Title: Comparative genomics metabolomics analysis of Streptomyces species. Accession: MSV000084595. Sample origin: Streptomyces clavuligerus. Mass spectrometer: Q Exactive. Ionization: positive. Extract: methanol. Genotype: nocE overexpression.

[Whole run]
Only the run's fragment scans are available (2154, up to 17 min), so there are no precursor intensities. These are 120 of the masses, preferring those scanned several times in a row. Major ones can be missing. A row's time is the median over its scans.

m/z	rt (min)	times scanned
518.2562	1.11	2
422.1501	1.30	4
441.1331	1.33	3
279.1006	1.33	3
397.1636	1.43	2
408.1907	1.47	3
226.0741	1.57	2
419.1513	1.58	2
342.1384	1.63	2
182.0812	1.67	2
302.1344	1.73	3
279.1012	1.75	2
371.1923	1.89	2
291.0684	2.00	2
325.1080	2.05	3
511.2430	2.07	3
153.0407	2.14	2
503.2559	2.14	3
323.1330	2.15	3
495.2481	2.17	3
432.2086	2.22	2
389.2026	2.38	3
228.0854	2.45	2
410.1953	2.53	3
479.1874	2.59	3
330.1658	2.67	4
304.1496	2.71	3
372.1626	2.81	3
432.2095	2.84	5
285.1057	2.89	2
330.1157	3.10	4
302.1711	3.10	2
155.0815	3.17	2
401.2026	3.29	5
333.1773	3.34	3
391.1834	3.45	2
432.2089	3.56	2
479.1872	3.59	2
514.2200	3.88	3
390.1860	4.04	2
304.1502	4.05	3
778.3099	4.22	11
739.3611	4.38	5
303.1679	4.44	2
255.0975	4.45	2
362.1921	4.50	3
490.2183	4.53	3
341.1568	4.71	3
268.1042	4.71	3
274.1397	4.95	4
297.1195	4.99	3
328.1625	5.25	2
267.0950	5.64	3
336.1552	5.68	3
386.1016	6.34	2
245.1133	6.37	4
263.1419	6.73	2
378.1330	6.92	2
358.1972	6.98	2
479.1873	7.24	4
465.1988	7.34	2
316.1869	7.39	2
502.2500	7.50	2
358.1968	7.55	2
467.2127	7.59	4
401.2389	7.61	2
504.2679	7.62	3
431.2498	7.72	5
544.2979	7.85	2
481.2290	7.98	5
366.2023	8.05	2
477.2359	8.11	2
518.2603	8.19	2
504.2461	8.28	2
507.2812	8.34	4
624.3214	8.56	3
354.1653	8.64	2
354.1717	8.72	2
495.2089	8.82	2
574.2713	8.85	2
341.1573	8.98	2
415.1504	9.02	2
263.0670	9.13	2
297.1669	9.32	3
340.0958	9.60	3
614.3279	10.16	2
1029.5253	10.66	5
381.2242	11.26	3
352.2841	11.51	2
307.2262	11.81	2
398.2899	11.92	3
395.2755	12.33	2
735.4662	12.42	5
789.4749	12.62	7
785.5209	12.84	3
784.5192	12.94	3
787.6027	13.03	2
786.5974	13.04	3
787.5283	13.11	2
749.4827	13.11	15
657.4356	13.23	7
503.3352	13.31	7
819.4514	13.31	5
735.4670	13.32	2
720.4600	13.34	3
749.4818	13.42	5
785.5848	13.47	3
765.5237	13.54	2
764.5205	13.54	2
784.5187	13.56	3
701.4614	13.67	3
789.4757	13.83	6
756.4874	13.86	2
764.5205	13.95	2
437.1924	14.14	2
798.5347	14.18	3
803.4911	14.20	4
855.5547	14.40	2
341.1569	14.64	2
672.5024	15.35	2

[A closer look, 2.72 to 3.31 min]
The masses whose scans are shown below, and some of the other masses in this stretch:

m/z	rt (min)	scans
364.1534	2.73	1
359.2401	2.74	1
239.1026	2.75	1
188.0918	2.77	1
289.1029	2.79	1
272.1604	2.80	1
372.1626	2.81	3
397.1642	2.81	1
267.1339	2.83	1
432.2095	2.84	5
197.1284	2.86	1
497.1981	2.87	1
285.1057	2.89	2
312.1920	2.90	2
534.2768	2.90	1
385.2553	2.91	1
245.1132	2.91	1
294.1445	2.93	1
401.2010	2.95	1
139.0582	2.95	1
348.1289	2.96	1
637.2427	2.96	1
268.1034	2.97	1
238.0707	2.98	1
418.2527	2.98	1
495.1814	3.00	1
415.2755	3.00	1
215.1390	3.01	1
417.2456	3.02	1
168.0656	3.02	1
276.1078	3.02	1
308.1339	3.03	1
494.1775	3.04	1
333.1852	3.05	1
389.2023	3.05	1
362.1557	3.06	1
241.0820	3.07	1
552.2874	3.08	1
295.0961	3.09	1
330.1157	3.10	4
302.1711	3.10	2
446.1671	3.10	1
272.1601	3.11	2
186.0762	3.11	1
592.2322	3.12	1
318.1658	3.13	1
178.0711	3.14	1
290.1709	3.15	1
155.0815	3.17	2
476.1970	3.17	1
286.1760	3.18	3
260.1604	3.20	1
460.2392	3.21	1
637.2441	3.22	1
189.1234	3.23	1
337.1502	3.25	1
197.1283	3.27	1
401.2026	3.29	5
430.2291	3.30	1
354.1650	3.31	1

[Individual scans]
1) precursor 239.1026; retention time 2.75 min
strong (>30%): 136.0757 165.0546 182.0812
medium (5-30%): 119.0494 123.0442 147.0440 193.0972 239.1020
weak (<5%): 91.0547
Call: Level 2: Gly-Tyr | C11H14N2O4 | [M+H]+ | O=C(O)C(Cc1ccc(O)cc1)N=C(O)CN Stereochemistry is not determined. Belongs to Organic acids and derivatives / Carboxylic acids and derivatives.
Fragment ions:
- m/z 239.1020 precursor
- m/z 193.0972 C10H13N2O2+ (CH2O2 lost)
- m/z 182.0812 C9H12NO3+ (C2H3NO lost)
- m/z 165.0546 C9H9O3+ from *C(Cc1ccc(O)cc1)C(=O)O
- m/z 147.0440 C9H7O2+ (C2H8N2O2 lost)
- m/z 136.0757 C8H10NO+ tyrosine immonium
- m/z 123.0442 C7H7O2+ (C4H8N2O2 lost)
- m/z 119.0494 C8H7O+ (C3H8N2O3 lost)
- m/z 91.0547 C7H7+ benzyl/tropylium

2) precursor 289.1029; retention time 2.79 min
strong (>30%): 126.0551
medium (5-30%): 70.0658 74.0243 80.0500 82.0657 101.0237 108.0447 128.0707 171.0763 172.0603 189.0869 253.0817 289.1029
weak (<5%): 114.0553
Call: Ion C11H17N2O7+, likely [M+H]+ of C11H16N2O7; structure open. Likely class: Carboxylic acids and derivatives.
Fragment ions:
- m/z 289.1029 precursor
- m/z 253.0817 C11H13N2O5+ (2 H2O lost)
- m/z 189.0869 C7H13N2O4+ (C4H4O3 lost)
- m/z 172.0603 C7H10NO4+ (C4H7NO3 lost)
- m/z 171.0763 C7H11N2O3+ (C4H6O4 lost)
- m/z 128.0707 C6H10NO2+ (C5H7NO5 lost)
- m/z 126.0551 C6H8NO2+ (C5H9NO5 lost)
- m/z 114.0553 C5H8NO2+ (C6H9NO5 lost)
- m/z 108.0447 C6H6NO+ (C5H11NO6 lost)
- m/z 101.0237 C4H5O3+ (C7H12N2O4 lost)
- m/z 82.0657 C5H8N+
- m/z 80.0500 C5H6N+
- m/z 74.0243 C2H4NO2+
- m/z 70.0658 C4H8N+

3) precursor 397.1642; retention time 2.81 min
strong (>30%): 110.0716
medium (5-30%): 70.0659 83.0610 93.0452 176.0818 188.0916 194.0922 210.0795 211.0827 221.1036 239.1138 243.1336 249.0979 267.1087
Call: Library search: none. No formula scored well. Fragments with one fitting formula: 110.0716 C5H8N3+, 93.0452 C5H5N2+, 83.0610 C4H7N2+. Often a marker: 110.0716 (histidine immonium); isomers are possible.

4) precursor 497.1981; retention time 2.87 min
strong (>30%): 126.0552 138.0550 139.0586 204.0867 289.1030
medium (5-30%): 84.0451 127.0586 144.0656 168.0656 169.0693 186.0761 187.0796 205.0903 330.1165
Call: [M+H]+ of C19H32N2O13; a weak lead is (NAG)(NAM)-None, CC(=O)NC1C(OC2C(CO)OC(O)C(NC(C)=O)C2OC(C)C(=O)O)OC(CO)C(O)C1O or something close to it. Likely class: Organooxygen compounds.
Fragment ions:
- m/z 289.1030 C11H17N2O7+
- m/z 204.0867 C8H14NO5+
- m/z 186.0761 C8H12NO4+
- m/z 168.0656 C8H10NO3+
- m/z 144.0656 C6H10NO3+
- m/z 138.0550 C7H8NO2+
- m/z 126.0552 C6H8NO2+
- m/z 84.0451 C4H6NO+
Candidates for C19H32N2O13 [M+H]+, with the chance of each:
- (NAG)(NAM)-None, CC(=O)NC1C(OC2C(CO)OC(O)C(NC(C)=O)C2OC(C)C(=O)O)OC(CO)C(O)C1O, p=22%
- beta-MurNAc-(1->4)-GlcpNAc, CC(=O)NC1C(O)OC(CO)C(OC2OC(CO)C(O)C(OC(C)C(=O)O)C2NC(C)=O)C1O, p=15%
- something else, p=63%

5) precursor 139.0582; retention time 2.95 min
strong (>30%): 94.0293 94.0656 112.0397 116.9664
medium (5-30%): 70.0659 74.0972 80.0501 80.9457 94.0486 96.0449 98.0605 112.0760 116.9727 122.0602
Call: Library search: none. No formula scored well.

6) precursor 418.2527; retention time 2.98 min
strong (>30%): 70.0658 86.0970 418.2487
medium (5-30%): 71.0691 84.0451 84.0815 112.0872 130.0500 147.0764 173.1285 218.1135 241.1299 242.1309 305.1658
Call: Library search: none. No formula scored well. Fragments with one fitting formula: 173.1285 C8H17N2O2+, 147.0764 C5H11N2O3+, 130.0500 C5H8NO3+, 112.0872 C5H10N3+, 86.0970 C5H12N+, 84.0815 C5H10N+, 84.0451 C4H6NO+, 70.0658 C4H8N+. Often a marker: 86.0970 (leucine or isoleucine immonium), 84.0451 (glutamate or glutamine fragment), 70.0658 (proline immonium); isomers are possible.

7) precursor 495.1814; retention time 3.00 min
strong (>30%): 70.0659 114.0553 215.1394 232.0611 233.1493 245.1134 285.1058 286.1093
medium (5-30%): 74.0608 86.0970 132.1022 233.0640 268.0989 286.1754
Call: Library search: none. No formula scored well. Fragments with one fitting formula: 132.1022 C6H14NO2+, 114.0553 C5H8NO2+, 86.0970 C5H12N+, 74.0608 C3H8NO+. Often a marker: 86.0970 (leucine or isoleucine immonium); isomers are possible.

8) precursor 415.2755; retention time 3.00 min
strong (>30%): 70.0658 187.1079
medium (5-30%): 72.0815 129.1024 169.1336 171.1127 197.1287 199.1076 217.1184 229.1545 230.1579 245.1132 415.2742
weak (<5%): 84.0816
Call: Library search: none. No formula scored well. Fragments with one fitting formula: 169.1336 C9H17N2O+, 129.1024 C6H13N2O+, 72.0815 C4H10N+, 70.0658 C4H8N+. Often a marker: 70.0658 (proline immonium); isomers are possible.

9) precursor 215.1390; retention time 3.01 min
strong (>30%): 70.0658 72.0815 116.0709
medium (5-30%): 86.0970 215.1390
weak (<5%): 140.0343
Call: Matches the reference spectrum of Valylproline. Formula C10H18N2O3, ion [M+H]+, structure CC(C)C(N)C(=O)N1CCCC1C(=O)O. Compound class: Organic acids and derivatives / Carboxylic acids and derivatives.
Fragment ions:
- m/z 215.1390 precursor
- m/z 116.0709 C5H10NO2+ from *N1CCCC1C(=O)O
- m/z 86.0970 C5H12N+ (C5H7NO3 lost)
- m/z 72.0815 C4H10N+ valine immonium
- m/z 70.0658 C4H8N+ pyrrolinium (proline/pyrrolidine immonium)

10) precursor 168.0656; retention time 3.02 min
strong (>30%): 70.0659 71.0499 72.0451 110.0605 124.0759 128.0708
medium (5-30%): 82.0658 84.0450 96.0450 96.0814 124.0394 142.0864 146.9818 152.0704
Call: Composition C8H10NO3+; not identified further.
Fragment ions:
- m/z 124.0759 C7H10NO+ (CO2 lost)
- m/z 124.0394 C6H6NO2+ (C2H4O lost)
- m/z 110.0605 C6H8NO+ (C2H2O2 lost)
- m/z 96.0814 C6H10N+ (C2O3 lost)
- m/z 96.0450 C5H6NO+ (C3H4O2 lost)
- m/z 84.0450 C4H6NO+ (C4H4O2 lost)
- m/z 82.0658 C5H8N+ (C3H2O3 lost)
- m/z 72.0451 C3H6NO+ (C5H4O2 lost)
- m/z 71.0499 C4H7O+ (C4H3NO2 lost)
- m/z 70.0659 C4H8N+ (C4H2O3 lost)

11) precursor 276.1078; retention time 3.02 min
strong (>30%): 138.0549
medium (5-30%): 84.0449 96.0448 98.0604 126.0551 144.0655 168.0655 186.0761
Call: Composition C11H18NO7+; not identified further. Likely class: Organooxygen compounds.
Fragment ions:
- m/z 186.0761 C8H12NO4+ (C3H6O3 lost)
- m/z 168.0655 C8H10NO3+ (C3H8O4 lost)
- m/z 144.0655 C6H10NO3+ (C5H8O4 lost)
- m/z 138.0549 C7H8NO2+ (C4H10O5 lost)
- m/z 126.0551 C6H8NO2+ (C5H10O5 lost)
- m/z 98.0604 C5H8NO+ (C6H10O6 lost)
- m/z 96.0448 C5H6NO+ (C6H12O6 lost)
- m/z 84.0449 C4H6NO+ (C7H12O6 lost)

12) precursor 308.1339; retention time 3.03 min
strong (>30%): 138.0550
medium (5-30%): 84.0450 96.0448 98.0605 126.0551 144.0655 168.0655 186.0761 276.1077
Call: Ion C12H22NO8+, likely [M+H]+ of C12H21NO8; structure open. Likely class: Organooxygen compounds.
Fragment ions:
- m/z 276.1077 C11H18NO7+ (CH4O lost)
- m/z 186.0761 C8H12NO4+ (C4H10O4 lost)
- m/z 168.0655 C8H10NO3+
- m/z 144.0655 C6H10NO3+ (C6H12O5 lost)
- m/z 138.0550 C7H8NO2+
- m/z 126.0551 C6H8NO2+ (C6H14O6 lost)
- m/z 98.0605 C5H8NO+
- m/z 96.0448 C5H6NO+
- m/z 84.0450 C4H6NO+
Candidates for C12H21NO8 [M+H]+, with the chance of each:
- COC1OC(CO)C(O)C(OC(C)C(=O)O)C1NC(C)=O, p=47%
- something else, p=53%

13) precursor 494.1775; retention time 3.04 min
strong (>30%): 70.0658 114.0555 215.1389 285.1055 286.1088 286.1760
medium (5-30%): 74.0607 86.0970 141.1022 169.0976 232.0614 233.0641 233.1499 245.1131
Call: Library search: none. Tentative formulas, best first: C22H28N3O10+ 0.10. Fragments with one fitting formula: 169.0976 C8H13N2O2+, 141.1022 C7H13N2O+, 114.0555 C5H8NO2+, 86.0970 C5H12N+, 74.0607 C3H8NO+, 70.0658 C4H8N+. Often a marker: 86.0970 (leucine or isoleucine immonium), 70.0658 (proline immonium); isomers are possible.

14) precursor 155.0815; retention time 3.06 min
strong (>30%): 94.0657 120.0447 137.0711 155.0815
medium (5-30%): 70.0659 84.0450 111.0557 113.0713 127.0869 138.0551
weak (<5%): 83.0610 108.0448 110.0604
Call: Composition C7H11N2O2+; not identified further.
Fragment ions:
- m/z 155.0815 precursor
- m/z 138.0551 C7H8NO2+ (NH3 lost)
- m/z 137.0711 C7H9N2O+ (H2O lost)
- m/z 127.0869 C6H11N2O+ (CO lost)
- m/z 120.0447 C7H6NO+ (H2O + NH3 lost)
- m/z 113.0713 C5H9N2O+ (C2H2O lost)
- m/z 111.0557 C5H7N2O+ (C2H4O lost)
- m/z 110.0604 C6H8NO+ (CH3NO lost)
- m/z 108.0448 C6H6NO+ (CH5NO lost)
- m/z 94.0657 C6H8N+ (CH3NO2 lost)
- m/z 84.0450 C4H6NO+ (C3H5NO lost)
- m/z 83.0610 C4H7N2+ (C3H4O2 lost)
- m/z 70.0659 C4H8N+ (C3H3NO2 lost)

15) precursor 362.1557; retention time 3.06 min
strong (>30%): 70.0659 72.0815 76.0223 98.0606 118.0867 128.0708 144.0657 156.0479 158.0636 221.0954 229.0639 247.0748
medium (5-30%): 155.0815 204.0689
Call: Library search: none. No formula scored well. Fragments with one fitting formula: 155.0815 C7H11N2O2+, 144.0657 C6H10NO3+, 128.0708 C6H10NO2+, 118.0867 C5H12NO2+, 98.0606 C5H8NO+.

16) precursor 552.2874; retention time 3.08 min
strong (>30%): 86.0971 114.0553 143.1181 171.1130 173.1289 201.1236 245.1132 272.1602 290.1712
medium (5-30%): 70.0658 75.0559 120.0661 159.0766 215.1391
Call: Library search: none. No formula scored well. Fragments with one fitting formula: 173.1289 C8H17N2O2+, 171.1130 C8H15N2O2+, 159.0766 C6H11N2O3+, 143.1181 C7H15N2O+, 120.0661 C4H10NO3+, 114.0553 C5H8NO2+, 86.0971 C5H12N+, 75.0559 C2H7N2O+, 70.0658 C4H8N+. Often a marker: 86.0971 (leucine or isoleucine immonium); isomers are possible.

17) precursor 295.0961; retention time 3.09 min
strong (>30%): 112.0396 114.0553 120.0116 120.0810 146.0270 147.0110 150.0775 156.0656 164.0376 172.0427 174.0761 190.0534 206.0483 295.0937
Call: Ion formula probably C10H19N2O6S+. This spectrum alone may not be enough to confirm it.
Fragment ions:
- m/z 295.0937 precursor
- m/z 206.0483 C7H12NO4S+ (C3H7NO2 lost)
- m/z 190.0534 C7H12NO3S+ (C3H7NO3 lost)
- m/z 174.0761 C7H12NO4+ (C3H7NO2S lost)
- m/z 172.0427 C7H10NO2S+ (C3H9NO4 lost)
- m/z 164.0376 C5H10NO3S+ (C5H9NO3 lost)
- m/z 156.0656 C7H10NO3+ (C3H9NO3S lost)
- m/z 147.0110 C5H7O3S+ (C5H12N2O3 lost)
- m/z 146.0270 C5H8NO2S+ (C5H11NO4 lost)
- m/z 120.0810 C8H10N+
- m/z 120.0116 C3H6NO2S+ (C7H13NO4 lost)
- m/z 114.0553 C5H8NO2+ (C5H11NO4S lost)
- m/z 112.0396 C5H6NO2+ (C5H13NO4S lost)

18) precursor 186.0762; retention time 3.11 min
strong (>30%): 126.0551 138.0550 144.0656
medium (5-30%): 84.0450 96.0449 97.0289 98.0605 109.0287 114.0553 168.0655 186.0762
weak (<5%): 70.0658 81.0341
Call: Composition C8H12NO4+; not identified further. Likely class: Organooxygen compounds.
Fragment ions:
- m/z 186.0762 precursor
- m/z 168.0655 C8H10NO3+ (H2O lost)
- m/z 144.0656 C6H10NO3+ (C2H2O lost)
- m/z 138.0550 C7H8NO2+ (CH4O2 lost)
- m/z 126.0551 C6H8NO2+ (C2H4O2 lost)
- m/z 114.0553 C5H8NO2+ (C3H4O2 lost)
- m/z 109.0287 C6H5O2+ (C2H7NO2 lost)
- m/z 98.0605 C5H8NO+ (C3H4O3 lost)
- m/z 97.0289 C5H5O2+ (C3H7NO2 lost)
- m/z 96.0449 C5H6NO+ (C3H6O3 lost)
- m/z 84.0450 C4H6NO+ (C4H6O3 lost)
- m/z 81.0341 C5H5O+ (C3H7NO3 lost)
- m/z 70.0658 C4H8N+ (C4H4O4 lost)

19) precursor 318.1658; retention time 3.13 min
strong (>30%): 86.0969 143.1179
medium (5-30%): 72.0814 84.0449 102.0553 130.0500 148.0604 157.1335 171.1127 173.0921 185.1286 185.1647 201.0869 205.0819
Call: Ion C13H24N3O6+, likely [M+H]+ of C13H23N3O6; structure open. Likely class: Polypeptides.
Fragment ions:
- m/z 205.0819 C7H13N2O5+ (C6H11NO lost)
- m/z 201.0869 C8H13N2O4+ (C5H11NO2 lost)
- m/z 185.1647 C10H21N2O+ (C3H3NO5 lost)
- m/z 185.1286 C9H17N2O2+ (C4H7NO4 lost)
- m/z 173.0921 C7H13N2O3+ (C6H11NO3 lost)
- m/z 171.1127 C8H15N2O2+ (C5H9NO4 lost)
- m/z 157.1335 C8H17N2O+ (C5H7NO5 lost)
- m/z 148.0604 C5H10NO4+ (C8H14N2O2 lost)
- m/z 143.1179 C7H15N2O+ (C6H9NO5 lost)
- m/z 130.0500 C5H8NO3+ (C8H16N2O3 lost)
- m/z 102.0553 C4H8NO2+
- m/z 86.0969 C5H12N+
- m/z 84.0449 C4H6NO+
- m/z 72.0814 C4H10N+

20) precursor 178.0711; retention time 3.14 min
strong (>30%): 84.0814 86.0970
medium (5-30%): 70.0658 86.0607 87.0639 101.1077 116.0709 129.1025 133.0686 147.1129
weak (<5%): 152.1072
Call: Ion C6H12NO5+, likely [M+H]+ of C6H11NO5; structure open. Likely class: Carboxylic acids and derivatives.
Fragment ions:
- m/z 116.0709 C5H10NO2+ (CH2O3 lost)
- m/z 86.0607 C4H8NO+ (C2H4O4 lost)
- m/z 70.0658 C4H8N+ (C2H4O5 lost)

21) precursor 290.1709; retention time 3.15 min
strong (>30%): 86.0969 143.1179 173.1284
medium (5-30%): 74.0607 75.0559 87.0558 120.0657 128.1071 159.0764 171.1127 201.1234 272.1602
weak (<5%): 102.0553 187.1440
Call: Ion C12H24N3O5+, likely [M+H]+ of C12H23N3O5; structure open. Likely class: Carboxylic acids and derivatives.
Fragment ions:
- m/z 272.1602 C12H22N3O4+ (H2O lost)
- m/z 201.1234 C9H17N2O3+ (C3H7NO2 lost)
- m/z 187.1440 C9H19N2O2+ (C3H5NO3 lost)
- m/z 173.1284 C8H17N2O2+ (C4H7NO3 lost)
- m/z 171.1127 C8H15N2O2+ (C4H9NO3 lost)
- m/z 159.0764 C6H11N2O3+ (C6H13NO2 lost)
- m/z 143.1179 C7H15N2O+ (C5H9NO4 lost)
- m/z 128.1071 C7H14NO+ (C5H10N2O4 lost)
- m/z 120.0657 C4H10NO3+ (C8H14N2O2 lost)
- m/z 102.0553 C4H8NO2+ (C8H16N2O3 lost)
- m/z 87.0558 C3H7N2O+
- m/z 86.0969 C5H12N+
- m/z 75.0559 C2H7N2O+
- m/z 74.0607 C3H8NO+
Candidates for C12H23N3O5 [M+H]+, with the chance of each:
- Leu-Ser-Ala, CC(C)CC(N)C(=O)NC(CO)C(=O)NC(C)C(=O)O, p=8%
- Ser-Leu-Ala, CC(C)CC(NC(=O)C(N)CO)C(=O)NC(C)C(=O)O, p=7%
- Gly-Leu-Thr, CC(C)CC(NC(=O)CN)C(=O)NC(C(=O)O)C(C)O, p=6%
- something else, p=79%

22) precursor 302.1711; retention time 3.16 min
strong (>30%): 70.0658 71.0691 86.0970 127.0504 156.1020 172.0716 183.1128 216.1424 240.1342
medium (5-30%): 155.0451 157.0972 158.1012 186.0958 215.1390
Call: Ion C13H24N3O5+, likely [M+H]+ of C13H23N3O5; structure open.
Fragment ions:
- m/z 240.1342 C11H18N3O3+ (C2H6O2 lost)
- m/z 215.1390 C10H19N2O3+ (C3H5NO2 lost)
- m/z 183.1128 C9H15N2O2+ (C4H9NO3 lost)
- m/z 172.0716 C6H10N3O3+ (C7H14O2 lost)
- m/z 157.0972 C7H13N2O2+ (C6H11NO3 lost)
- m/z 156.1020 C8H14NO2+ (C5H10N2O3 lost)
- m/z 155.0451 C6H7N2O3+ (C7H17NO2 lost)
- m/z 127.0504 C5H7N2O2+ (C8H17NO3 lost)
- m/z 86.0970 C5H12N+
- m/z 70.0658 C4H8N+

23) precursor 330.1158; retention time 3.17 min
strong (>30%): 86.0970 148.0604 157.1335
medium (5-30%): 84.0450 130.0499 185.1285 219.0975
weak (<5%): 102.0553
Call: Appears at about the same time as scan 12, and the two masses fit one molecule, C12H21NO8, as [M+H]+ there and [M+Na]+ here. The ion is then C12H21NNaO8+.
Fragment ions:
- m/z 148.0604 C5H10NO4+ (C7H11NaO4 lost)
- m/z 130.0499 C5H8NO3+
- m/z 102.0553 C4H8NO2+
- m/z 86.0970 C5H12N+
- m/z 84.0450 C4H6NO+
Candidates for C12H21NO8 [M+Na]+, with the chance of each:
- COC1OC(CO)C(O)C(OC(C)C(=O)O)C1NC(C)=O, p=44%
- something else, p=56%

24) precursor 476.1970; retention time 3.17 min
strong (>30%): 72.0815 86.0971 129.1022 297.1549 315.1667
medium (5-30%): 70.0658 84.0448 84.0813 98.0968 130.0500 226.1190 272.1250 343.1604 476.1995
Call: Ion C18H30N5O10+, likely [M+H]+ of C18H29N5O10; structure open.
Fragment ions:
- m/z 476.1995 precursor
- m/z 343.1604 C13H27O10+ (C5H3N5 lost)
- m/z 297.1549 C12H25O8+ (C6H5N5O2 lost)
- m/z 272.1250 C11H18N3O5+
- m/z 226.1190 C10H16N3O3+
- m/z 130.0500 C5H8NO3+
- m/z 129.1022 C6H13N2O+
- m/z 98.0968 C6H12N+
- m/z 86.0971 C5H12N+
- m/z 84.0813 C5H10N+
- m/z 84.0448 C4H6NO+
- m/z 72.0815 C4H10N+
- m/z 70.0658 C4H8N+

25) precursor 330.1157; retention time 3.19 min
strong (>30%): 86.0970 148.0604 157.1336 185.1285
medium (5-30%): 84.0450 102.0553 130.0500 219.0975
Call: Comes out with scan 12, and the two masses fit one molecule, C12H21NO8, as [M+H]+ there and [M+Na]+ here. That would make the ion C12H21NNaO8+.
Fragment ions:
- m/z 148.0604 C5H10NO4+ (C7H11NaO4 lost)
- m/z 130.0500 C5H8NO3+
- m/z 102.0553 C4H8NO2+
- m/z 86.0970 C5H12N+
- m/z 84.0450 C4H6NO+
Candidates for C12H21NO8 [M+Na]+, with the chance of each:
- COC1OC(CO)C(O)C(OC(C)C(=O)O)C1NC(C)=O, p=44%
- something else, p=56%

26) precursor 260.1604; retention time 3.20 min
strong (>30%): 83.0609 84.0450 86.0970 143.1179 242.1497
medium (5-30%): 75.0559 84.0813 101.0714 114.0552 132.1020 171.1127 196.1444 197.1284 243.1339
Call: Ion C11H22N3O4+, likely [M+H]+ of C11H21N3O4; structure open. Likely class: Carboxylic acids and derivatives.
Fragment ions:
- m/z 243.1339 C11H19N2O4+ (NH3 lost)
- m/z 242.1497 C11H20N3O3+ (H2O lost)
- m/z 197.1284 C10H17N2O2+ (CH5NO2 lost)
- m/z 196.1444 C10H18N3O+ (CH2O2 + H2O lost)
- m/z 171.1127 C8H15N2O2+ (C3H7NO2 lost)
- m/z 143.1179 C7H15N2O+ (C4H7NO3 lost)
- m/z 132.1020 C6H14NO2+ (C5H8N2O2 lost)
- m/z 114.0552 C5H8NO2+ (C6H14N2O2 lost)
- m/z 101.0714 C4H9N2O+ (C7H13NO3 lost)
- m/z 86.0970 C5H12N+ (C6H10N2O4 lost)
- m/z 84.0813 C5H10N+ (C6H12N2O4 lost)
- m/z 84.0450 C4H6NO+ (C7H16N2O3 lost)
- m/z 83.0609 C4H7N2+ (C7H15NO4 lost)
- m/z 75.0559 C2H7N2O+ (C9H15NO3 lost)
Candidates for C11H21N3O4 [M+H]+, with the chance of each:
- Gln-Ile, CCC(C)C(NC(=O)C(N)CCC(N)=O)C(=O)O, p=13%
- Gln-Leu, CC(C)CC(NC(=O)C(N)CCC(N)=O)C(=O)O, p=4%
- something else, p=83%

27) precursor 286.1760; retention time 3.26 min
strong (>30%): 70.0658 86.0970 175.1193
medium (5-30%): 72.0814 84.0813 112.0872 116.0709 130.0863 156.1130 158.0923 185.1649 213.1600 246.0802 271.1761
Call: Ion C13H24N3O4+, likely [M+H]+ of C13H23N3O4; structure open.
Fragment ions:
- m/z 213.1600 C11H21N2O2+ (C2H3NO2 lost)
- m/z 185.1649 C10H21N2O+ (C3H3NO3 lost)
- m/z 158.0923 C6H12N3O2+ (C7H12O2 lost)
- m/z 156.1130 C7H14N3O+ (C6H10O3 lost)
- m/z 130.0863 C6H12NO2+ (C7H12N2O2 lost)
- m/z 116.0709 C5H10NO2+ (C8H14N2O2 lost)
- m/z 112.0872 C5H10N3+ (C8H14O4 lost)
- m/z 86.0970 C5H12N+
- m/z 84.0813 C5H10N+
- m/z 72.0814 C4H10N+
- m/z 70.0658 C4H8N+

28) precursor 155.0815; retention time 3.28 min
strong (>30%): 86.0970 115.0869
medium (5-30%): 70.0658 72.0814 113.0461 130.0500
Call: Composition C7H11N2O2+; not identified further.
Fragment ions:
- m/z 72.0814 C4H10N+ (C3HNO2 lost)
- m/z 70.0658 C4H8N+ (C3H3NO2 lost)

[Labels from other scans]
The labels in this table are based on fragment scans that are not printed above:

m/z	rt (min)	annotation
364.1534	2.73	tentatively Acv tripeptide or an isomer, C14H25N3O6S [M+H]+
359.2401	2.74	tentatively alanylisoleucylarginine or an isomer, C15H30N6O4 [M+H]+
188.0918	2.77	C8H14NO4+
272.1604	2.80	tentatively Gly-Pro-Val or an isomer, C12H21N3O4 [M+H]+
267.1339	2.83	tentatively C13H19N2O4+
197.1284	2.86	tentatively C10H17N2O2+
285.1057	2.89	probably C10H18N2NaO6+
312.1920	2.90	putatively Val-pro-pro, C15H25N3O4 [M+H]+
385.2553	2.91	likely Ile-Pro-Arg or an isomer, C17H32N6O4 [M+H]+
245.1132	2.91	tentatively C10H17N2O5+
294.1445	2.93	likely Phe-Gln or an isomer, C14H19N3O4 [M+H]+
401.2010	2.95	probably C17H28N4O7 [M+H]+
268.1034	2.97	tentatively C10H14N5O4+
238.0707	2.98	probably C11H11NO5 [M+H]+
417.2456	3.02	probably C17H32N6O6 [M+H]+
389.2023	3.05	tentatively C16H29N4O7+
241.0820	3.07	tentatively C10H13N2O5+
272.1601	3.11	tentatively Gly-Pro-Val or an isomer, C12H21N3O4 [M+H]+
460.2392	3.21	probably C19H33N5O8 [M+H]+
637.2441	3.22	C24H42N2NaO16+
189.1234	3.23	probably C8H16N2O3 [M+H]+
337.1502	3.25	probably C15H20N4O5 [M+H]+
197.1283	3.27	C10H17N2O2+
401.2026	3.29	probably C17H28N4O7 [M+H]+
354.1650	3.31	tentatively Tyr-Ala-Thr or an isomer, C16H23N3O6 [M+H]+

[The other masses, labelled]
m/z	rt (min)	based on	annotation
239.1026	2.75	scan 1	putatively Gly-Tyr, C11H14N2O4 [M+H]+
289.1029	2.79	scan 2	probably C11H16N2O7 [M+H]+
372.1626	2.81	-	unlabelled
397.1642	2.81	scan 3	unlabelled
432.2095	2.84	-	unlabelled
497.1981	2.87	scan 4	tentatively (NAG)(NAM)-None or an isomer, C19H32N2O13 [M+H]+
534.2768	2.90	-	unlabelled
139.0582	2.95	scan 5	unlabelled
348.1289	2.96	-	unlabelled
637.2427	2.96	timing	probably [2M+Na]+ of the molecule that gives 308.1339 (C12H21NO8)
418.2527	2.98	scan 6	unlabelled
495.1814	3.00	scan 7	unlabelled
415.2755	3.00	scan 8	unlabelled
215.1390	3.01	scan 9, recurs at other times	putatively Valylproline, C10H18N2O3 [M+H]+ (perhaps background, or a peak's tail)
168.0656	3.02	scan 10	C8H10NO3+
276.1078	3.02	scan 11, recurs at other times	C11H18NO7+ (perhaps background, or a peak's tail)
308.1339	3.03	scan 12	probably C12H21NO8 [M+H]+
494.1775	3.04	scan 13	unlabelled
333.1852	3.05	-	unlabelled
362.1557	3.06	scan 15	unlabelled
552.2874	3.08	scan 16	unlabelled
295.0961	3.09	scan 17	tentatively C10H19N2O6S+
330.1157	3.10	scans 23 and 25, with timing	probably [M+Na]+ of the molecule that gives 308.1339 (C12H21NO8)
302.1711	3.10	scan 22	probably C13H23N3O5 [M+H]+
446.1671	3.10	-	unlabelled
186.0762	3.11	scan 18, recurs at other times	C8H12NO4+ (perhaps background, or a peak's tail)
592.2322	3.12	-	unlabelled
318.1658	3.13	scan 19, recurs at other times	probably C13H23N3O6 [M+H]+ (perhaps background, or a peak's tail)
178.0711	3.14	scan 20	probably C6H11NO5 [M+H]+
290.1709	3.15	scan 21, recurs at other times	probably C12H23N3O5 [M+H]+ (perhaps background, or a peak's tail)
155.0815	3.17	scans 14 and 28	C7H11N2O2+
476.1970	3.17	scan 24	probably C18H29N5O10 [M+H]+
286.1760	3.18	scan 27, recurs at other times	probably C13H23N3O4 [M+H]+ (perhaps background, or a peak's tail)
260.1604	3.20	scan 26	probably C11H21N3O4 [M+H]+
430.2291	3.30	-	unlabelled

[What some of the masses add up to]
- At 3.03 min, 3 masses probably come from one molecule, C12H21NO8: 308.1339 [M+H]+, 330.1157 [M+Na]+ and 637.2427 [2M+Na]+.